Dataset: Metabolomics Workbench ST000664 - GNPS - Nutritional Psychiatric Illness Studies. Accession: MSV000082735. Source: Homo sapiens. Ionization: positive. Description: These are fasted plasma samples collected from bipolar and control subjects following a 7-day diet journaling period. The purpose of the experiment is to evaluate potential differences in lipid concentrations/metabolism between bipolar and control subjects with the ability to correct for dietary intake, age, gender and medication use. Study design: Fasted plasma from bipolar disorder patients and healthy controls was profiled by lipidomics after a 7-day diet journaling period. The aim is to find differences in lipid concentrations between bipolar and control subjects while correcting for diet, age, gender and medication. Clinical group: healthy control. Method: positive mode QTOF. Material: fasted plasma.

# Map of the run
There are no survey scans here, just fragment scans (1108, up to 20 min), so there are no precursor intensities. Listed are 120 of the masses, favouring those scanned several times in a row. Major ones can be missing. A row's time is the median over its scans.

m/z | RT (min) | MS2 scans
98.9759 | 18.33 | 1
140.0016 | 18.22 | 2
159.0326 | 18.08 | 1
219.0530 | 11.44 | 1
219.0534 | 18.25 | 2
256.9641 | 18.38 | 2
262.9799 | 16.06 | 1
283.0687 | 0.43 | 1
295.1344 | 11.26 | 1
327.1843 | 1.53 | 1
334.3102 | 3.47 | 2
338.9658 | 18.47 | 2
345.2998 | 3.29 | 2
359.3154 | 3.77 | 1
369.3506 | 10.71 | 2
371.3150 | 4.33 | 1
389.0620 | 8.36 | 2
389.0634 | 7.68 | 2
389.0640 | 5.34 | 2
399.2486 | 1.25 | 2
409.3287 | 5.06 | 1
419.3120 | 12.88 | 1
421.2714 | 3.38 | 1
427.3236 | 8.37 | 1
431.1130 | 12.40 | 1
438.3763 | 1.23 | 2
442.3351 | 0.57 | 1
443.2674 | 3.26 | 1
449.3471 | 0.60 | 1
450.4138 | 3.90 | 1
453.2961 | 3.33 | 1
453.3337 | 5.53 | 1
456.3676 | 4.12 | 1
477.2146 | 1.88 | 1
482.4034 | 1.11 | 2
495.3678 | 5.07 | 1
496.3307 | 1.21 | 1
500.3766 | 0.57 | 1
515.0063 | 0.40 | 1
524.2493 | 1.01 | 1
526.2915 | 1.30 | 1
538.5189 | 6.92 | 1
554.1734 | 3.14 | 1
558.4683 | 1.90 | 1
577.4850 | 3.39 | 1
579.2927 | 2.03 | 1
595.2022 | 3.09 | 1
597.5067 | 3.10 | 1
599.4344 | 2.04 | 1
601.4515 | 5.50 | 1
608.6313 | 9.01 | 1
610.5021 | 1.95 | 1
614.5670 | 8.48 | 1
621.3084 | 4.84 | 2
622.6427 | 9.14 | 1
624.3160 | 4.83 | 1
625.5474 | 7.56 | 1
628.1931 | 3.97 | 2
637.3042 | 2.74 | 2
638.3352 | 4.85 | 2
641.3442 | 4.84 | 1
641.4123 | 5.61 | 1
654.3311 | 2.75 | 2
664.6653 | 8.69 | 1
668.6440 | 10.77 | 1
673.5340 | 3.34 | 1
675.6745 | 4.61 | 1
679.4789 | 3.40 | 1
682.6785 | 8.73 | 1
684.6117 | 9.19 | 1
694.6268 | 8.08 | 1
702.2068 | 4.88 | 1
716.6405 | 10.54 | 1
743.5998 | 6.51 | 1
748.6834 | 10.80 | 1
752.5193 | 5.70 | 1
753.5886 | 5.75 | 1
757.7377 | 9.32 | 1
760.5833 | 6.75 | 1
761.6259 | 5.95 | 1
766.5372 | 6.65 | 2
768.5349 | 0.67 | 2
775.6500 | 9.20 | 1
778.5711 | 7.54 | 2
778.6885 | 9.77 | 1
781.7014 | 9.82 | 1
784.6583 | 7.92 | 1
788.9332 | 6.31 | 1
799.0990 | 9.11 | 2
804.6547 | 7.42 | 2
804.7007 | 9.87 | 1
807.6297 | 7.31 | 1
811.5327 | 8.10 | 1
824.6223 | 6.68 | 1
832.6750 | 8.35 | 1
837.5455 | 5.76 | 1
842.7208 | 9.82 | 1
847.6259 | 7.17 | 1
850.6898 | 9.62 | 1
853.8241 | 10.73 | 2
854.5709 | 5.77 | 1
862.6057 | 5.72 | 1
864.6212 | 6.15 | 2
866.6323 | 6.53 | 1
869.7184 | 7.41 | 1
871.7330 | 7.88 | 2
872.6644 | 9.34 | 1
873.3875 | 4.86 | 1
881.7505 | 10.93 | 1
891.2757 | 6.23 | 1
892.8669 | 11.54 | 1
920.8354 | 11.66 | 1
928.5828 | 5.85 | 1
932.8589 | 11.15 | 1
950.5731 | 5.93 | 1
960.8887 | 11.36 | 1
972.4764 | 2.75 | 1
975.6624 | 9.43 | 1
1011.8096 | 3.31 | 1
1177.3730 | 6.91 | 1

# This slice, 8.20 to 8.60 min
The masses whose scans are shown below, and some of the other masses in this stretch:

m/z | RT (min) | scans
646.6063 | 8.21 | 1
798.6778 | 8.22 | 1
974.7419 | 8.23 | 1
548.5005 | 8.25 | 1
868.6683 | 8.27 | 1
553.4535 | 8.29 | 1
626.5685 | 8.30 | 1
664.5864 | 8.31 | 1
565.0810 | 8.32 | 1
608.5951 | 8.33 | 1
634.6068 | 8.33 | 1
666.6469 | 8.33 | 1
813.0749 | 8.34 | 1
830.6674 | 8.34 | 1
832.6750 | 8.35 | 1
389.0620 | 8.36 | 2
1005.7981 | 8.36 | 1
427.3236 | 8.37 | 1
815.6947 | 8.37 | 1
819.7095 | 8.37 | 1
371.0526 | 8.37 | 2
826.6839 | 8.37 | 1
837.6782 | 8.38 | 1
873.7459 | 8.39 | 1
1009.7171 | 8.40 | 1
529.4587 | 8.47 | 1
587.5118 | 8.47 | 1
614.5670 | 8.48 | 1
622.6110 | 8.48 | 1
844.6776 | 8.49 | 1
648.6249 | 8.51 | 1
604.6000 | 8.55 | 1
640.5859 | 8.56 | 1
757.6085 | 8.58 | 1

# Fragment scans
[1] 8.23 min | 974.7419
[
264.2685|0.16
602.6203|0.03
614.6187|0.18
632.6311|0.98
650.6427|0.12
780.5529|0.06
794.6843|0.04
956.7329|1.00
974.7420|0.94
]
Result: Lipid Hex2Cer 18:1;O2/24:0 (C54H103NO13, [M+H]+), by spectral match.

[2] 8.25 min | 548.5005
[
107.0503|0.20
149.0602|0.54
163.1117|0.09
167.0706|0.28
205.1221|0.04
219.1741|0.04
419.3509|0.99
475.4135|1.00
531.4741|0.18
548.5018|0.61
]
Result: Assigned ions: 475.4135 C31H55O3+, 419.3509 C27H47O3+, 149.0602 C9H9O2+. The ion is C35H66NO3+. Estimated probability 1.00.

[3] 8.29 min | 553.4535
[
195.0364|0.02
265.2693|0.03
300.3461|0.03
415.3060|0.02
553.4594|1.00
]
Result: Ion formula probably C35H62NaO3+. This ion alone may not settle the call.

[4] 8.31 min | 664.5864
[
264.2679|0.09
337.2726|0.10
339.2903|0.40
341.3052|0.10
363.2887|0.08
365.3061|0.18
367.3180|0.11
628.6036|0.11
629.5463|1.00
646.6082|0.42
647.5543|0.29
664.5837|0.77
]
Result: Level 3: DG 38:3 | C41H74O5 | [M+NH4]+. Sum composition; the individual chains are not resolved.

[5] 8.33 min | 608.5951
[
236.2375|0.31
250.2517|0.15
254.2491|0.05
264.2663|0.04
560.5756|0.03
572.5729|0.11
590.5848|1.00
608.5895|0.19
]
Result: Mass differences fit H2O to 590.5848. Tentatively the lipid Cer 39:1;O2 (C39H77NO3, [M+H]+). Estimated probability 0.62.

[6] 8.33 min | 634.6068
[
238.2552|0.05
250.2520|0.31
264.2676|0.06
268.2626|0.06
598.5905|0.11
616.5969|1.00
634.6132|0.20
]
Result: Mass differences fit H2O to 616.5969, 2 H2O to 598.5905. Ion formula probably C41H80NO3+. A better scan would help confirm this.

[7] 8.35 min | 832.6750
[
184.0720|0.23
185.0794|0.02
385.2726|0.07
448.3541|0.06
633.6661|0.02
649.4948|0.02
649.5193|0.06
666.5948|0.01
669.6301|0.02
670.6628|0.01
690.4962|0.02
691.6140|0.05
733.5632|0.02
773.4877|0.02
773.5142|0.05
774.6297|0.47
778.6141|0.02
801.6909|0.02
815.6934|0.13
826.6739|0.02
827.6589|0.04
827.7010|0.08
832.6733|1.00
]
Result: Ion formula probably C47H95NO8P+.

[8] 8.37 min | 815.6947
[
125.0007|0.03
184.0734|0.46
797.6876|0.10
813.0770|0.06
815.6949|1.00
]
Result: Assigned product ions: 797.6876 C47H94N2O5P+, 184.0734 C5H15NO4P+. SM 42:1;O2, C47H95N2O6P, [M+H]+; sphingomyelin by its class-specific fragments. Only the total of carbons and double bonds is known.

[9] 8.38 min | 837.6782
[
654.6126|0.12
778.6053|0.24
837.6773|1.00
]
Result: Appears at about the same time as scan 8, and the two masses fit one molecule, C47H95N2O6P, as [M+H]+ there and [M+Na]+ here. Mass differences fit C3H9N to 778.6053. Likely the lipid SM 42:1;O2 (C47H95N2O6P, [M+Na]+). Estimated probability 0.83.

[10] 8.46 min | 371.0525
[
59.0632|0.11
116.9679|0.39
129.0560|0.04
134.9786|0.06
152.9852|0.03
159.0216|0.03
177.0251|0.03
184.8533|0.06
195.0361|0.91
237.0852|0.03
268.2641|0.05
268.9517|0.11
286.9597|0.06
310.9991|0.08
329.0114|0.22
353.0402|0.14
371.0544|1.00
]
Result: Reads as metal adduct ion. Estimated probability 0.78.

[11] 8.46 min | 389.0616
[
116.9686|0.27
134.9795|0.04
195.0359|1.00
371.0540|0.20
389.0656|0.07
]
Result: The ion at 195.0359 would be the monomer if this is a proton-bound dimer. Mass differences fit H2O to 371.0540.

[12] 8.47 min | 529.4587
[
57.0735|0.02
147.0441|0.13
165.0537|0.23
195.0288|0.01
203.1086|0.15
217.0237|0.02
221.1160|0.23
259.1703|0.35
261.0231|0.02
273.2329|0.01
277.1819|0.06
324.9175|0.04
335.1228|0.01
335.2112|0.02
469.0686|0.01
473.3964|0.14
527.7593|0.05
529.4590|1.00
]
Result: Mass differences fit C4H8 to 473.3964. Fragments: 473.3964 C31H53O3+, 259.1703 C17H23O2+, 221.1160 C13H17O3+, 165.0537 C9H9O3+. [M+H]+ of C35H60O3; a weak lead is CCCCCCCCCCCCCCCCCCOC(=O)C=Cc1cc(C(C)(C)C)c(O)c(C(C)(C)C)c1 or something close to it. Estimated probability 0.67.

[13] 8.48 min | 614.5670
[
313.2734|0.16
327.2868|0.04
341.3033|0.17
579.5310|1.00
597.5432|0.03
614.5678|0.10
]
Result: Mass differences fit H2O + NH3 to 579.5310. Peaks explained: 579.5310 C37H71O4+, 341.3033 C21H41O3+, 313.2734 C19H37O3+. Likely formula C37H72O5 ([M+NH4]+, ion C37H76NO5+). Estimated probability 0.91.

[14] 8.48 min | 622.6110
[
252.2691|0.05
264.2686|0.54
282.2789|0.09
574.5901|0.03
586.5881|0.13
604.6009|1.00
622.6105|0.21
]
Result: Level 3: Cer 18:1;O2/22:0 | C40H79NO3 | [M+H]+.

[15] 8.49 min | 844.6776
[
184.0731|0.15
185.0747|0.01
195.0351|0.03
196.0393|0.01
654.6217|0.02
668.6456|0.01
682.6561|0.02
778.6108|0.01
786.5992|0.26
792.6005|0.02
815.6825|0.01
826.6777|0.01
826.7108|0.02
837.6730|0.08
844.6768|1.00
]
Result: Fragments are those of a phosphatidylcholine. Mass fits PC 40:1, C48H94NO8P, as [M+H]+. Sum composition; the individual chains are not resolved.

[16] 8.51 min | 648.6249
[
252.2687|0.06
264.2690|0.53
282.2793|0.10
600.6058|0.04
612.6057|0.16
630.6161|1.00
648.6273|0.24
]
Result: Assigned ions: 630.6161 C42H80NO2+, 612.6057 C42H78NO+, 264.2690 C18H34N+. Cer 18:1;O2/24:1, C42H81NO3, [M+H]+; ceramide by its class-specific fragments. Double-bond positions are not determined.

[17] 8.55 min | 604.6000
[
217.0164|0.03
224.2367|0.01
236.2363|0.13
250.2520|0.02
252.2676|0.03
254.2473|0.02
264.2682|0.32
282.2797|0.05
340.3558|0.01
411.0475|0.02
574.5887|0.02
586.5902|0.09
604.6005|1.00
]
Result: Comes out with scan 14, and together they fit one molecule, C40H79NO3, as [M+H]+ there and [M+H-H2O]+ here. So this ion is probably C40H78NO2+.

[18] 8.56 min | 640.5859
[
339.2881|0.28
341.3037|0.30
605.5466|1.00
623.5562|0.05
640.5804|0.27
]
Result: Assigned product ions: 605.5466 C39H73O4+, 341.3037 C21H41O3+, 339.2881 C21H39O3+. Fragments are those of a diacylglycerol. Mass fits DG 18:0_18:1, C39H74O5, as [M+NH4]+.

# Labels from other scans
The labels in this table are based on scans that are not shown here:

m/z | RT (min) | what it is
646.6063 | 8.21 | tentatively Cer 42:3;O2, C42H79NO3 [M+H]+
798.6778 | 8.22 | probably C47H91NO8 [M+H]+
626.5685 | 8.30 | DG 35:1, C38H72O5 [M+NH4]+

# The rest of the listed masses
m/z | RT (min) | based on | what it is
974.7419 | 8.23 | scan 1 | putatively Hex2Cer 18:1;O2/24:0, C54H103NO13 [M+H]+
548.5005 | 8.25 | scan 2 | C35H66NO3+
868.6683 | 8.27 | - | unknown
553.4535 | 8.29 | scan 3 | tentatively C35H62NaO3+
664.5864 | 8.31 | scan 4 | DG 38:3, C41H74O5 [M+NH4]+
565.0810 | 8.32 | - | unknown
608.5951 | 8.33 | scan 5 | tentatively Cer 39:1;O2, C39H77NO3 [M+H]+
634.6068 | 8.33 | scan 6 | tentatively C41H80NO3+
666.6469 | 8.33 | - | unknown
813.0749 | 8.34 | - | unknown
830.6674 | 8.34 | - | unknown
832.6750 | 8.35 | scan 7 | tentatively C47H95NO8P+
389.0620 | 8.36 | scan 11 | unknown
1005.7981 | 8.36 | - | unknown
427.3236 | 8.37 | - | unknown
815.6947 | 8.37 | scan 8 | SM 42:1;O2, C47H95N2O6P [M+H]+
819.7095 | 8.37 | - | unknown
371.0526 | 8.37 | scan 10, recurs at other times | probably a metal adduct ion (perhaps background, or a peak's tail)
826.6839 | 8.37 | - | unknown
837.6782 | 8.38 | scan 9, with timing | probably [M+Na]+ of the molecule that gives 815.6947 (SM 42:1;O2)
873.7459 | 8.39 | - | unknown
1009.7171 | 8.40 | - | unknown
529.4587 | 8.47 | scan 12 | tentatively CCCCCCCCCCCCCCCCCCOC(=O)C=Cc1cc(C(C)(C)C)c(O)c(C(C)(C)C)c1 or an isomer, C35H60O3 [M+H]+, usually a lab contaminant
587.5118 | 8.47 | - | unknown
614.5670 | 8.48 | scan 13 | probably C37H72O5 [M+NH4]+
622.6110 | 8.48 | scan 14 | Cer 18:1;O2/22:0, C40H79NO3 [M+H]+
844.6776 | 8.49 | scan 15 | PC 40:1, C48H94NO8P [M+H]+
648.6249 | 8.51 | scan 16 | Cer 18:1;O2/24:1, C42H81NO3 [M+H]+
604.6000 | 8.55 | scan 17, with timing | probably [M+H-H2O]+ of the molecule that gives 622.6110 (Cer 18:1;O2/22:0)
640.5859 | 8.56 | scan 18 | DG 18:0_18:1, C39H74O5 [M+NH4]+
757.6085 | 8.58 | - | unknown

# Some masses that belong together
- At 8.37 min, 2 masses probably come from one molecule, SM 42:1;O2 (C47H95N2O6P): 815.6947 [M+H]+ and 837.6782 [M+Na]+.
- At 8.48 min, 2 masses probably come from one molecule, Cer 18:1;O2/22:0 (C40H79NO3): 622.6110 [M+H]+ and 604.6000 [M+H-H2O]+.